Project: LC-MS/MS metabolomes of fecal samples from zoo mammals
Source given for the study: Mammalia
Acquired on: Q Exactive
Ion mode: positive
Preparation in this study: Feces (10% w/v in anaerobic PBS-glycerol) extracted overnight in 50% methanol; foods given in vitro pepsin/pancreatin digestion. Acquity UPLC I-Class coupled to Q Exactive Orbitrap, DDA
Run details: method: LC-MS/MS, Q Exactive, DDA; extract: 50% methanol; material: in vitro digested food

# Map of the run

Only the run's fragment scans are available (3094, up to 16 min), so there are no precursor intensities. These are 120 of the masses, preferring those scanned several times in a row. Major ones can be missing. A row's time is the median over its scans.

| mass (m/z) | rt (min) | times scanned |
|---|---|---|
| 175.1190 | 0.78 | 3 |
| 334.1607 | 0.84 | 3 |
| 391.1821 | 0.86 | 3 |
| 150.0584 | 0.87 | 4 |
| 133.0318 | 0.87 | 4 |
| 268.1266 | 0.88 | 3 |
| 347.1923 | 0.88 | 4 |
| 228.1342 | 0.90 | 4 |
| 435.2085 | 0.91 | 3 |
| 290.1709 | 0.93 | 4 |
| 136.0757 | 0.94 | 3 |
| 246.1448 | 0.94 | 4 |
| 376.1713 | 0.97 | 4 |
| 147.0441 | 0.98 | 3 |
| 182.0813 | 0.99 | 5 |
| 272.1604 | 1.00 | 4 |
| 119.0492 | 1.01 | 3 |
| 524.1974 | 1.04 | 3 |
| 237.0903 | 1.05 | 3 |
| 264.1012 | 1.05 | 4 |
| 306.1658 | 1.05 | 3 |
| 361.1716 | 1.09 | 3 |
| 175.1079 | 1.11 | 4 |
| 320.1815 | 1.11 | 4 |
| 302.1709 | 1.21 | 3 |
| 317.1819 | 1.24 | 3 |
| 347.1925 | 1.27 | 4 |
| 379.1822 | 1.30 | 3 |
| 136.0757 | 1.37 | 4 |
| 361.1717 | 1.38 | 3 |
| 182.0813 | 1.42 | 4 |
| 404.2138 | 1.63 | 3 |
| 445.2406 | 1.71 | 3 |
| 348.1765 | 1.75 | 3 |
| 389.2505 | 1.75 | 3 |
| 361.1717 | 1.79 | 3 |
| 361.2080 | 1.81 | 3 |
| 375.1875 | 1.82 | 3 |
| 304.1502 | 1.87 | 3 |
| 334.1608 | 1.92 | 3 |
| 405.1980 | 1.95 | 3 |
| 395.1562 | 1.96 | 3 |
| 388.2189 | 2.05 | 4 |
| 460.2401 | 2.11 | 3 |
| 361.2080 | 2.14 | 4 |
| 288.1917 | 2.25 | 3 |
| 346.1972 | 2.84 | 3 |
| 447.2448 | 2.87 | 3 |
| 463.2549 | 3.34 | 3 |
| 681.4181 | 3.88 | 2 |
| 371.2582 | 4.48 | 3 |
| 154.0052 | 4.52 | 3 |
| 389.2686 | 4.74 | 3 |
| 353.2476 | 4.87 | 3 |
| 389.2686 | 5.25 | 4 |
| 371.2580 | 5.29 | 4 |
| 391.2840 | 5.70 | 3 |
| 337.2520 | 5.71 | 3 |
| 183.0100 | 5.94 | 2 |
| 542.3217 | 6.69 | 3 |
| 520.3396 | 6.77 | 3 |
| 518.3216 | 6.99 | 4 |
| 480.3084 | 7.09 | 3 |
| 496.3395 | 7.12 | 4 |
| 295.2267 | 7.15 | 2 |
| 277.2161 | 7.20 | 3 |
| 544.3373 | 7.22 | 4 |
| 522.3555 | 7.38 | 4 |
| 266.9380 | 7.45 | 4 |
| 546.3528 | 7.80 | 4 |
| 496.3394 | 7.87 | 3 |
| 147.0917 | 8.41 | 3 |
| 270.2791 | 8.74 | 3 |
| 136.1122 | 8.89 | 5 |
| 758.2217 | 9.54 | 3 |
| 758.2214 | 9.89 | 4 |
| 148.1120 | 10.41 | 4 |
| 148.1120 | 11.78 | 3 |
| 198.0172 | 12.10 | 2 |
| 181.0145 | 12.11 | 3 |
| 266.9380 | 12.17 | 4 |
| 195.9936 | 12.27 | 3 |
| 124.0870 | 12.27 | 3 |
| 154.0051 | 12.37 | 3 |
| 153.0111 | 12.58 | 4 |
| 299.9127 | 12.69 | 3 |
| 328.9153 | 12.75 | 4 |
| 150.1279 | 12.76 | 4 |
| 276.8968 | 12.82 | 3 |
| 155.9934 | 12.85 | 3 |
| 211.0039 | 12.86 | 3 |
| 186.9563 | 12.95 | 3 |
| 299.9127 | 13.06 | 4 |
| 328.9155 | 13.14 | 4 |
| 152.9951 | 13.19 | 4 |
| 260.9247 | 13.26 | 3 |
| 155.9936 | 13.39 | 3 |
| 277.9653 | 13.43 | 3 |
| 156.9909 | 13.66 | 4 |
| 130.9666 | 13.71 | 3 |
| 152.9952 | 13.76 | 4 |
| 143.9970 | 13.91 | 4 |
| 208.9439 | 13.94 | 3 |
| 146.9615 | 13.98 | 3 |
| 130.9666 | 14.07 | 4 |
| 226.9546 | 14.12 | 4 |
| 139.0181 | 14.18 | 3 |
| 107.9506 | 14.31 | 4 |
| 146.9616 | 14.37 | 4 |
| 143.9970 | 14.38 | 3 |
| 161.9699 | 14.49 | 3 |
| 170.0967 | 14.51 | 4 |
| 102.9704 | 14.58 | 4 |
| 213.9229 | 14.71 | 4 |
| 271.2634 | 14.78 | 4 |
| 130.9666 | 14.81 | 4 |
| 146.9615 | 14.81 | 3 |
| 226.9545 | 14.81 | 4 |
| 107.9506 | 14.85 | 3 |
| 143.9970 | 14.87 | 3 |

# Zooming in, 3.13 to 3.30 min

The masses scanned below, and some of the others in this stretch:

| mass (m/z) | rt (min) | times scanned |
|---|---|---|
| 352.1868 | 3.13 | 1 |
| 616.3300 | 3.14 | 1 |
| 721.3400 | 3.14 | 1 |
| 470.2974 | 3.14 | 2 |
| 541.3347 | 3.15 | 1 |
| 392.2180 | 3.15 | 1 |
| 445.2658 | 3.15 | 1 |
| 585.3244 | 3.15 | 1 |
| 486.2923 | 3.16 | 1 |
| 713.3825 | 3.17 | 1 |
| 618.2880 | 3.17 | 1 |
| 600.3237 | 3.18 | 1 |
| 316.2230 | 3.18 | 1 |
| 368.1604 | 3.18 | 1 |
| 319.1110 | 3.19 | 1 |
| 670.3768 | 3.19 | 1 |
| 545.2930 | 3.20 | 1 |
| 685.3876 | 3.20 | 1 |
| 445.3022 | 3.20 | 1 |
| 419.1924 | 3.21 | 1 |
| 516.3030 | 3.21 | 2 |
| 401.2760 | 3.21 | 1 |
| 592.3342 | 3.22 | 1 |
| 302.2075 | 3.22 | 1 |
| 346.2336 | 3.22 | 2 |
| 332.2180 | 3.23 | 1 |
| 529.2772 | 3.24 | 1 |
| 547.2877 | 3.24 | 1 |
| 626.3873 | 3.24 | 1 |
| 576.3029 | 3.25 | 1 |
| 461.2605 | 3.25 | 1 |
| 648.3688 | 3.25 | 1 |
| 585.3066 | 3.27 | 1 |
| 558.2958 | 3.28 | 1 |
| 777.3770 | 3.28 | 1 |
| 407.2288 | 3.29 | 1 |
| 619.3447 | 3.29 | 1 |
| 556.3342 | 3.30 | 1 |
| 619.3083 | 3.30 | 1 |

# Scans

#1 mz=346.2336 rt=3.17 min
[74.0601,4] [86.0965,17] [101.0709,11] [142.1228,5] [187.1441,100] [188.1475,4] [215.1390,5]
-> C16H32N3O5+; most likely C16H31N3O5 as [M+H]+. No structure assigned. Estimated probability 0.96.
Peak formulas, by exact mass:
215.1390 C10H19N2O3+
187.1441 C9H19N2O2+
142.1228 C8H16NO+
101.0709 C4H9N2O+
86.0965 C5H12N+
74.0601 C3H8NO+
Chance of each structure for C16H31N3O5 [M+H]+:
0.13 Thr-Ile-Ile, CCC(C)C(NC(=O)C(NC(=O)C(N)C(C)O)C(C)CC)C(=O)O
0.07 Thr-Ile-Leu, CCC(C)C(NC(=O)C(N)C(C)O)C(=O)NC(CC(C)C)C(=O)O
0.05 Thr-Leu-Ile, CCC(C)C(NC(=O)C(CC(C)C)NC(=O)C(N)C(C)O)C(=O)O
0.75 something else

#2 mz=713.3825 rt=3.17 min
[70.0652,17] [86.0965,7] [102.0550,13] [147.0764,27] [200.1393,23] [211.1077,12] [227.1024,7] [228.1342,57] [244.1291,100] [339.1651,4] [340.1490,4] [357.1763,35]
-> Small ions: 147.0764 C5H11N2O3+, 102.0550 C4H8NO2+, 86.0965 C5H12N+, 70.0652 C4H8N+.

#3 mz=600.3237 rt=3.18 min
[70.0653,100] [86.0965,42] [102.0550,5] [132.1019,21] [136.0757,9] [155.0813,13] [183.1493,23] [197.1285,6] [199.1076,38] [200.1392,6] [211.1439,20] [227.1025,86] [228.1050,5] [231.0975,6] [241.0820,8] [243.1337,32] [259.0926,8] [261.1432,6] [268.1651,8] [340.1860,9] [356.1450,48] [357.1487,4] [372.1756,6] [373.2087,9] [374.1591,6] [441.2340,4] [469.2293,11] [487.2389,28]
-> C27H46N5O10+; most likely C27H45N5O10 as [M+H]+. No structure assigned. Estimated probability 0.77.
Peak formulas, by exact mass:
487.2389 C21H35N4O9+
469.2293 C21H33N4O8+
441.2340 C20H33N4O7+
373.2087 C16H29N4O6+
372.1756 C16H26N3O7+
356.1450 C15H22N3O7+
340.1860 C16H26N3O5+
268.1651 C13H22N3O3+
259.0926 C10H15N2O6+
243.1337 C11H19N2O4+
241.0820 C10H13N2O5+
231.0975 C9H15N2O5+
227.1025 C10H15N2O4+
211.1439 C11H19N2O2+
200.1392 C9H18N3O2+
199.1076 C9H15N2O3+
197.1285 C10H17N2O2+
183.1493 C10H19N2O+
155.0813 C7H11N2O2+
136.0757 C8H10NO+
132.1019 C6H14NO2+
102.0550 C4H8NO2+
86.0965 C5H12N+
70.0653 C4H8N+
Chance of each structure for C27H45N5O10 [M+H]+:
0.06 CCC(C)C(NC(=O)C1CCCN1)C(=O)NC(CC(C)C)C(=O)NC(CCC(=O)O)C(=O)NC(CCC(=O)O)C(=O)O
0.05 CCC(C)C(NC(=O)C1CCCN1C(=O)CCC(N)C(=O)O)C(=O)NC(CC(=O)O)C(=O)NC(C(=O)OC)C(C)CC (in silico)
0.05 CCC(C)C(NC(=O)C(CCC(=O)O)NC(=O)C1CCCN1C(=O)CCC(N)C(=O)O)C(=O)NC(CC(C)C)C(=O)O (in silico)
0.84 something else

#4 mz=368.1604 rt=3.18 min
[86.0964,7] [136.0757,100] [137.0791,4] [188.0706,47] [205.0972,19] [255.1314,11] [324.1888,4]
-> [M+H]+ of C20H21N3O4; probably YW dipeptide, NC(Cc1ccc(O)cc1)C(=O)NC(Cc1c[nH]c2ccccc12)C(=O)O or a near isomer. Estimated probability 0.74. Class: Carboxylic acids and derivatives.
Peak formulas, by exact mass:
205.0972 C11H13N2O2+
188.0706 C11H10NO2+
136.0757 C8H10NO+
86.0964 C5H12N+

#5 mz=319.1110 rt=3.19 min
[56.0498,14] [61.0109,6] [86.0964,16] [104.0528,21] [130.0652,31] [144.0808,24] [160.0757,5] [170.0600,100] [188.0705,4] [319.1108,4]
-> Best ion formula, uncertain: C16H19N2O3S+. Estimated probability 0.68.
Peak formulas, by exact mass:
319.1108 precursor
188.0705 C11H10NO2+
170.0600 C11H8NO+
160.0757 C10H10NO+
144.0808 C10H10N+
130.0652 C9H8N+
104.0528 C4H10NS+
86.0964 C5H12N+
61.0109 C2H5S+
56.0498 C3H6N+
Chance of each structure for C16H20N2O4S [M+H-H2O]+:
0.18 CSCCC(NC(=O)C(O)Cc1c[nH]c2ccccc12)C(=O)O (in silico)
0.82 something else

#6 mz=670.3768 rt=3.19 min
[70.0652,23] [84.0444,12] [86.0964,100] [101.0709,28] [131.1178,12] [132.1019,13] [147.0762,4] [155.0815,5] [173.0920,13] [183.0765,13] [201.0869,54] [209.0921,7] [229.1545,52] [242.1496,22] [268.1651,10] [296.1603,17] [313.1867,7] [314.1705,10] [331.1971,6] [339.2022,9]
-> Best ion formula, uncertain: C30H52N7O10+. Estimated probability 0.54.
Peak formulas, by exact mass:
331.1971 C14H27N4O5+
314.1705 C14H24N3O5+
313.1867 C14H25N4O4+
296.1603 C14H22N3O4+
268.1651 C13H22N3O3+
242.1496 C11H20N3O3+
229.1545 C11H21N2O3+
209.0921 C10H13N2O3+
201.0869 C8H13N2O4+
183.0765 C8H11N2O3+
173.0920 C7H13N2O3+
155.0815 C7H11N2O2+
147.0762 C5H11N2O3+
132.1019 C6H14NO2+
131.1178 C6H15N2O+
101.0709 C4H9N2O+
86.0964 C5H12N+
84.0444 C4H6NO+
70.0652 C4H8N+

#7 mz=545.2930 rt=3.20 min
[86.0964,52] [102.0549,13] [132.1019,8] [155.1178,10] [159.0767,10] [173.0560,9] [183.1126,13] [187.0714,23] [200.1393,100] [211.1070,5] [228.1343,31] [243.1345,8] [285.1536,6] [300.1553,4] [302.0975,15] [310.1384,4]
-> C23H41N6O9+; most likely C23H40N6O9 as [M+H]+. No structure assigned. Estimated probability 0.93.
Peak formulas, by exact mass:
302.0975 C11H16N3O7+
300.1553 C13H22N3O5+
285.1536 C11H25O8+
228.1343 C10H18N3O3+
211.1070 C10H15N2O3+
200.1393 C9H18N3O2+
187.0714 C7H11N2O4+
183.1126 C9H15N2O2+
173.0560 C6H9N2O4+
159.0767 C6H11N2O3+
155.1178 C8H15N2O+
132.1019 C6H14NO2+
102.0549 C4H8NO2+
86.0964 C5H12N+

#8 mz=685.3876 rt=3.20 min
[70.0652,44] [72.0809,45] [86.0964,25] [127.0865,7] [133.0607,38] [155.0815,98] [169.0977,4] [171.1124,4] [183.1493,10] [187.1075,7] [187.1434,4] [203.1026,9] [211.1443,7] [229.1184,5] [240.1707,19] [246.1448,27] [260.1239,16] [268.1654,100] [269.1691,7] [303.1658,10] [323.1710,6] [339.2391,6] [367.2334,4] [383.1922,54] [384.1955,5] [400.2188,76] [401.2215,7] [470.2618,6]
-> Best ion formula, uncertain: C30H53N8O10+. Estimated probability 0.52.
Peak formulas, by exact mass:
470.2618 C21H36N5O7+
400.2188 C17H30N5O6+
339.2391 C17H31N4O3+
323.1710 C15H23N4O4+
303.1658 C12H23N4O5+
268.1654 C13H22N3O3+
260.1239 C10H18N3O5+
246.1448 C10H20N3O4+
240.1707 C12H22N3O2+
229.1184 C10H17N2O4+
211.1443 C11H19N2O2+
203.1026 C8H15N2O4+
187.1434 C9H19N2O2+
187.1075 C8H15N2O3+
183.1493 C10H19N2O+
171.1124 C8H15N2O2+
169.0977 C8H13N2O2+
155.0815 C7H11N2O2+
133.0607 C4H9N2O3+
127.0865 C6H11N2O+
86.0964 C5H12N+
72.0809 C4H10N+
70.0652 C4H8N+

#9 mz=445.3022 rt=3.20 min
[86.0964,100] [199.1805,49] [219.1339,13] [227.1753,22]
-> C21H41N4O6+; most likely C21H40N4O6 as [M+H]+. No structure assigned. Estimated probability 0.98.
Peak formulas, by exact mass:
227.1753 C12H23N2O2+
219.1339 C9H19N2O4+
199.1805 C11H23N2O+
86.0964 C5H12N+

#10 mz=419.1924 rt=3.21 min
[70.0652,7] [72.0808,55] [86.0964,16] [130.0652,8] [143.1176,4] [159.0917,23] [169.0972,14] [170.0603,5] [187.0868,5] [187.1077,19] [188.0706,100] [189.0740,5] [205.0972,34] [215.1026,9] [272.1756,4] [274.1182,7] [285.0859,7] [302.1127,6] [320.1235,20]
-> Tentatively CC(C)C(N)C(=O)NC(CC(=O)O)C(=O)NC(Cc1c[nH]c2ccccc12)C(=O)O or a related isomer (C20H26N4O6, [M+H]+). Estimated probability 0.52.
Peak formulas, by exact mass:
320.1235 C15H18N3O5+
302.1127 C15H16N3O4+
285.0859 C15H13N2O4+
274.1182 C14H16N3O3+
272.1756 C16H22N3O+
215.1026 C9H15N2O4+
205.0972 C11H13N2O2+
188.0706 C11H10NO2+
187.1077 C8H15N2O3+
187.0868 C11H11N2O+
170.0603 C11H8NO+
169.0972 C8H13N2O2+
159.0917 C10H11N2+
143.1176 C7H15N2O+
130.0652 C9H8N+
86.0964 C5H12N+
72.0808 C4H10N+
70.0652 C4H8N+
Chance of each structure for C20H26N4O6 [M+H]+:
0.42 CC(C)C(N)C(=O)NC(CC(=O)O)C(=O)NC(Cc1c[nH]c2ccccc12)C(=O)O
0.58 something else

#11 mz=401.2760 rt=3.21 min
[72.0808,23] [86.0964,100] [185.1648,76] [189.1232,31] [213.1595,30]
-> C19H37N4O5+; most likely C19H36N4O5 as [M+H]+. No structure assigned. Estimated probability 0.99.
Peak formulas, by exact mass:
213.1595 C11H21N2O2+
189.1232 C8H17N2O3+
185.1648 C10H21N2O+
86.0964 C5H12N+
72.0808 C4H10N+

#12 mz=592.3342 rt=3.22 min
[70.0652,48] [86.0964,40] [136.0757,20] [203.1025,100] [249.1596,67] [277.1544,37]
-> Best ion formula, uncertain: C29H46N5O8+. Estimated probability 0.59.
Peak formulas, by exact mass:
277.1544 C15H21N2O3+
249.1596 C14H21N2O2+
203.1025 C8H15N2O4+
136.0757 C8H10NO+
86.0964 C5H12N+
70.0652 C4H8N+
Chance of each structure for C29H45N5O8 [M+H]+:
0.13 Gluten exorphin C, CCC(C)C(NC(=O)C1CCCN1C(=O)C(N)Cc1ccc(O)cc1)C(=O)NC(CO)C(=O)NC(CC(C)C)C(=O)O
0.07 CC(C)CC(N)C(=O)NC(Cc1ccc(O)cc1)C(=O)N1CCCC1C(=O)NC(CC(C)C)C(=O)NC(CO)C(=O)O
0.04 CC(C)CC(NC(=O)C1CCCN1C(=O)C(N)C(C)C)C(=O)NC(Cc1ccc(O)cc1)C(=O)NC(C(=O)O)C(C)O
0.76 something else

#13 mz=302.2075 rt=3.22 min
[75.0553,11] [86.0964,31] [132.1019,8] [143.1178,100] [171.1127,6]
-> C14H28N3O4+; most likely C14H27N3O4 as [M+H]+. No structure assigned. Estimated probability 0.99.
Peak formulas, by exact mass:
171.1127 C8H15N2O2+
143.1178 C7H15N2O+
132.1019 C6H14NO2+
86.0964 C5H12N+
75.0553 C2H7N2O+
Chance of each structure for C14H27N3O4 [M+H]+:
0.17 Gly-Ile-Ile, CCC(C)C(NC(=O)C(NC(=O)CN)C(C)CC)C(=O)O
0.05 Gly-Leu-Ile, CCC(C)C(NC(=O)C(CC(C)C)NC(=O)CN)C(=O)O
0.04 Gly-Ile-Leu, CCC(C)C(NC(=O)CN)C(=O)NC(CC(C)C)C(=O)O
0.74 something else

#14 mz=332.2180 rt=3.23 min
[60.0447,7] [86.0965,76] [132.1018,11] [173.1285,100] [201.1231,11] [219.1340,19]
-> C15H30N3O5+; most likely C15H29N3O5 as [M+H]+. No structure assigned. Estimated probability 0.98.
Peak formulas, by exact mass:
219.1340 C9H19N2O4+
201.1231 C9H17N2O3+
173.1285 C8H17N2O2+
132.1018 C6H14NO2+
86.0965 C5H12N+
60.0447 C2H6NO+
Chance of each structure for C15H29N3O5 [M+H]+:
0.16 Ser-Ile-Ile, CCC(C)C(NC(=O)C(NC(=O)C(N)CO)C(C)CC)C(=O)O
0.10 Ser-Ile-Leu, CCC(C)C(NC(=O)C(N)CO)C(=O)NC(CC(C)C)C(=O)O
0.04 Ser-Leu-Leu, CC(C)CC(NC(=O)C(CC(C)C)NC(=O)C(N)CO)C(=O)O
0.04 Ser-Leu-Ile, CCC(C)C(NC(=O)C(CC(C)C)NC(=O)C(N)CO)C(=O)O
0.66 something else

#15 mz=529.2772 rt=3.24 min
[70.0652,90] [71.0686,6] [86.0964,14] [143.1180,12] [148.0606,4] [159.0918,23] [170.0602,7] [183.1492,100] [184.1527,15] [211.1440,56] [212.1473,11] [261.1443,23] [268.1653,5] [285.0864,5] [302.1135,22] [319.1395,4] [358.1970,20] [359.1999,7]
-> C26H37N6O6+; most likely C26H36N6O6 as [M+H]+. No structure assigned. Estimated probability 0.99. Class: Polypeptides.
Peak formulas, by exact mass:
358.1970 C16H28N3O6+
319.1395 C15H19N4O4+
302.1135 C15H16N3O4+
285.0864 C15H13N2O4+
268.1653 C13H22N3O3+
261.1443 C11H21N2O5+
211.1440 C11H19N2O2+
183.1492 C10H19N2O+
170.0602 C11H8NO+
159.0918 C10H11N2+
148.0606 C5H10NO4+
143.1180 C7H15N2O+
86.0964 C5H12N+
70.0652 C4H8N+
Chance of each structure for C26H36N6O6 [M+H]+:
0.14 CCC(C)C(NC(=O)C1CCCN1)C(=O)NC(Cc1c[nH]c2ccccc12)C(=O)NC(CC(N)=O)C(=O)O (in silico)
0.04 CC(C)CC(NC(=O)C1CCCN1)C(=O)NC(Cc1c[nH]c2ccccc12)C(=O)NC(CC(N)=O)C(=O)O (in silico)
0.82 something else

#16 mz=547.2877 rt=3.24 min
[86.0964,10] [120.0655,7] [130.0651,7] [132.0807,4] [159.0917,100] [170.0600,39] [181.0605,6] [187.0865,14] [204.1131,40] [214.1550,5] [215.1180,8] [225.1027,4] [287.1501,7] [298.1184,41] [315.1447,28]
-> C26H39N6O7+; most likely C26H38N6O7 as [M+H]+. No structure assigned. Estimated probability 0.99.
Peak formulas, by exact mass:
315.1447 C16H19N4O3+
298.1184 C16H16N3O3+
287.1501 C15H19N4O2+
225.1027 C14H13N2O+
215.1180 C13H15N2O+
214.1550 C10H20N3O2+
204.1131 C11H14N3O+
187.0865 C11H11N2O+
181.0605 C8H9N2O3+
170.0600 C11H8NO+
159.0917 C10H11N2+
132.0807 C9H10N+
130.0651 C9H8N+
120.0655 C4H10NO3+
86.0964 C5H12N+

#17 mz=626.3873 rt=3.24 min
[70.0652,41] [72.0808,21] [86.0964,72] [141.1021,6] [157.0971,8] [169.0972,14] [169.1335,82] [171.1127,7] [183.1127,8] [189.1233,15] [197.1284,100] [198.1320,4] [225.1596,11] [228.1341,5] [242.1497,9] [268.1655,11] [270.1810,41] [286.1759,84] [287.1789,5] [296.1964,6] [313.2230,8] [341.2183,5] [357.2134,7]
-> C29H52N7O8+; most likely C29H51N7O8 as [M+H]+. No structure assigned. Estimated probability 0.92.
Peak formulas, by exact mass:
357.2134 C16H29N4O5+
341.2183 C16H29N4O4+
313.2230 C15H29N4O3+
296.1964 C15H26N3O3+
286.1759 C13H24N3O4+
270.1810 C13H24N3O3+
268.1655 C13H22N3O3+
242.1497 C11H20N3O3+
228.1341 C10H18N3O3+
225.1596 C12H21N2O2+
197.1284 C10H17N2O2+
189.1233 C8H17N2O3+
183.1127 C9H15N2O2+
171.1127 C8H15N2O2+
169.1335 C9H17N2O+
169.0972 C8H13N2O2+
157.0971 C7H13N2O2+
141.1021 C7H13N2O+
86.0964 C5H12N+
72.0808 C4H10N+
70.0652 C4H8N+

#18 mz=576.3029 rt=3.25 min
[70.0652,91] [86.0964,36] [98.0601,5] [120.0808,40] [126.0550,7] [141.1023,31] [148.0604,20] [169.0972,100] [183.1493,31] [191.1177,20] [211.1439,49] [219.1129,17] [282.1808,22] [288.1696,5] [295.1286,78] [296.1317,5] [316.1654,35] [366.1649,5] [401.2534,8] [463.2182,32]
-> C28H42N5O8+; most likely C28H41N5O8 as [M+H]+. No structure assigned. Estimated probability 1.00.
Peak formulas, by exact mass:
463.2182 C22H31N4O7+
366.1649 C17H24N3O6+
316.1654 C17H22N3O3+
295.1286 C14H19N2O5+
288.1696 C16H22N3O2+
282.1808 C14H24N3O3+
219.1129 C12H15N2O2+
211.1439 C11H19N2O2+
191.1177 C11H15N2O+
183.1493 C10H19N2O+
169.0972 C8H13N2O2+
148.0604 C5H10NO4+
141.1023 C7H13N2O+
126.0550 C6H8NO2+
120.0808 C8H10N+
98.0601 C5H8NO+
86.0964 C5H12N+
70.0652 C4H8N+
Chance of each structure for C28H41N5O8 [M+H]+:
0.21 CCC(C)C(N)C(=O)N1CCCC1C(=O)NC(C)C(=O)NC(Cc1ccccc1)C(=O)NC(CCC(=O)O)C(=O)O (in silico)
0.79 something else

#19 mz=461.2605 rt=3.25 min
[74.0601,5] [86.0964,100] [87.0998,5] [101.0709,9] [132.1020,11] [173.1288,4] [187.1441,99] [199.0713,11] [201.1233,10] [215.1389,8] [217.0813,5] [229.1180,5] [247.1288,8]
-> Ion formula C20H37N4O8+; adduct and structure open. Estimated probability 1.00.
Peak formulas, by exact mass:
247.1288 C10H19N2O5+
229.1180 C10H17N2O4+
217.0813 C8H13N2O5+
215.1389 C10H19N2O3+
201.1233 C9H17N2O3+
199.0713 C8H11N2O4+
187.1441 C9H19N2O2+
173.1288 C8H17N2O2+
132.1020 C6H14NO2+
101.0709 C4H9N2O+
86.0964 C5H12N+
74.0601 C3H8NO+

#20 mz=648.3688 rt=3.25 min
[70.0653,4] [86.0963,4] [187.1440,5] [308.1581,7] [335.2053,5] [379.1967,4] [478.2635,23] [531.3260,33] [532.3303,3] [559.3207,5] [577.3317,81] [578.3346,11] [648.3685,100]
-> Comes out with scan 17, and together they fit one molecule, C29H51N7O8, as [M+H]+ there and [M+Na]+ here. So this ion is probably C29H51N7NaO8+.
Peak formulas, by exact mass:
648.3685 precursor
577.3317 C26H46N6NaO7+
559.3207 C26H44N6NaO6+
531.3260 C25H44N6NaO5+
478.2635 C21H37N5NaO6+
379.1967 C18H27N4O5+
308.1581 C13H23N3NaO4+
187.1440 C9H19N2O2+
86.0963 C5H12N+
70.0653 C4H8N+

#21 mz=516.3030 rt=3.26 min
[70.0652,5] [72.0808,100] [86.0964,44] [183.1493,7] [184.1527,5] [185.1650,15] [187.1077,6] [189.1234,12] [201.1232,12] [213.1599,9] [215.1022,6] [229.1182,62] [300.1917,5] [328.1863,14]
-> C23H42N5O8+; most likely C23H41N5O8 as [M+H]+. No structure assigned. Estimated probability 0.94. Class: Carboxylic acids and derivatives.
Peak formulas, by exact mass:
328.1863 C15H26N3O5+
300.1917 C14H26N3O4+
229.1182 C10H17N2O4+
215.1022 C9H15N2O4+
213.1599 C11H21N2O2+
201.1232 C9H17N2O3+
189.1234 C8H17N2O3+
187.1077 C8H15N2O3+
185.1650 C10H21N2O+
183.1493 C10H19N2O+
86.0964 C5H12N+
72.0808 C4H10N+
70.0652 C4H8N+

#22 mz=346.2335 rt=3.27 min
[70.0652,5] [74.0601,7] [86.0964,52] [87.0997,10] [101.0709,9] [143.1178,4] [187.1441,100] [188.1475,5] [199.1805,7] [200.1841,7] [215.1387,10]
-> C16H32N3O5+; most likely C16H31N3O5 as [M+H]+. No structure assigned. Estimated probability 0.97. Class: Polypeptides.
Peak formulas, by exact mass:
215.1387 C10H19N2O3+
199.1805 C11H23N2O+
187.1441 C9H19N2O2+
143.1178 C7H15N2O+
101.0709 C4H9N2O+
86.0964 C5H12N+
74.0601 C3H8NO+
70.0652 C4H8N+
Chance of each structure for C16H31N3O5 [M+H]+:
0.13 Thr-Ile-Ile, CCC(C)C(NC(=O)C(NC(=O)C(N)C(C)O)C(C)CC)C(=O)O
0.07 Thr-Ile-Leu, CCC(C)C(NC(=O)C(N)C(C)O)C(=O)NC(CC(C)C)C(=O)O
0.05 Thr-Leu-Ile, CCC(C)C(NC(=O)C(CC(C)C)NC(=O)C(N)C(C)O)C(=O)O
0.75 something else

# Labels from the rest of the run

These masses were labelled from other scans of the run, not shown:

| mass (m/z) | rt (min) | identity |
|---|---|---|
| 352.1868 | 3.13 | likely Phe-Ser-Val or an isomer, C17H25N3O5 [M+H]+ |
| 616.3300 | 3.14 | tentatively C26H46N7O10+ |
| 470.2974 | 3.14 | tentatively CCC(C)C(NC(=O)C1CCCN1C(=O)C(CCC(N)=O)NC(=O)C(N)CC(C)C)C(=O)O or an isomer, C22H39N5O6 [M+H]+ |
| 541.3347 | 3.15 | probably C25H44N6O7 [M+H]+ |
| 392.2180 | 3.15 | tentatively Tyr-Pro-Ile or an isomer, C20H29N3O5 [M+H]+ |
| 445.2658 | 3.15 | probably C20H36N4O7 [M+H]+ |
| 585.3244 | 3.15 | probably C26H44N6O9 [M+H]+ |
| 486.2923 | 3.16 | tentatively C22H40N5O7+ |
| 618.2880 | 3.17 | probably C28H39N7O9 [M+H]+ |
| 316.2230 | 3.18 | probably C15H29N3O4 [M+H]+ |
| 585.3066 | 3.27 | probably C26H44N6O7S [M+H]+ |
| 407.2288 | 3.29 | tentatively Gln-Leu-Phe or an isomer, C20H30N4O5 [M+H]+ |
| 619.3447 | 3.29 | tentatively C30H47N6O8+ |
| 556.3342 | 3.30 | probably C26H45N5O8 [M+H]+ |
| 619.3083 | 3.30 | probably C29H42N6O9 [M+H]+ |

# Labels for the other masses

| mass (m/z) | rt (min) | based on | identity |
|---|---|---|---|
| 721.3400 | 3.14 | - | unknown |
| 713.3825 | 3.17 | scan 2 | unknown |
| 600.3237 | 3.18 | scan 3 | probably C27H45N5O10 [M+H]+ |
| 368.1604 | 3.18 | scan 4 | likely YW dipeptide or an isomer, C20H21N3O4 [M+H]+ |
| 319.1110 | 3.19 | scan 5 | tentatively C16H19N2O3S+ |
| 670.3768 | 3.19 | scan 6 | tentatively C30H52N7O10+ |
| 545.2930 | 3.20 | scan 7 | probably C23H40N6O9 [M+H]+ |
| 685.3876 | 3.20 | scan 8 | tentatively C30H53N8O10+ |
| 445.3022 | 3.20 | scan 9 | probably C21H40N4O6 [M+H]+ |
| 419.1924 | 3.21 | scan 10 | tentatively CC(C)C(N)C(=O)NC(CC(=O)O)C(=O)NC(Cc1c[nH]c2ccccc12)C(=O)O or an isomer, C20H26N4O6 [M+H]+ |
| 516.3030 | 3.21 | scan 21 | probably C23H41N5O8 [M+H]+ |
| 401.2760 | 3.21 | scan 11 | probably C19H36N4O5 [M+H]+ |
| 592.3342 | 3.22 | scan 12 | tentatively C29H46N5O8+ |
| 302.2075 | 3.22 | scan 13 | probably C14H27N3O4 [M+H]+ |
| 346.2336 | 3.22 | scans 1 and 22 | probably C16H31N3O5 [M+H]+ |
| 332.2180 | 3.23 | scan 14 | probably C15H29N3O5 [M+H]+ |
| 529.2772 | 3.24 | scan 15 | probably C26H36N6O6 [M+H]+ |
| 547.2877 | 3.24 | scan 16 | probably C26H38N6O7 [M+H]+ |
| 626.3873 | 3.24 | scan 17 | probably C29H51N7O8 [M+H]+ |
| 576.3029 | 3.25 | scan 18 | probably C28H41N5O8 [M+H]+ |
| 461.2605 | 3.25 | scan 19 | C20H37N4O8+ |
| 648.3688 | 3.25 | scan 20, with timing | probably [M+Na]+ of the molecule that gives 626.3873 (C29H51N7O8) |
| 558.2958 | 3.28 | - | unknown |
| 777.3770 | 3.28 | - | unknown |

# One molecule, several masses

- At 3.24 min, 2 masses probably come from one molecule, C29H51N7O8: 626.3873 [M+H]+ and 648.3688 [M+Na]+.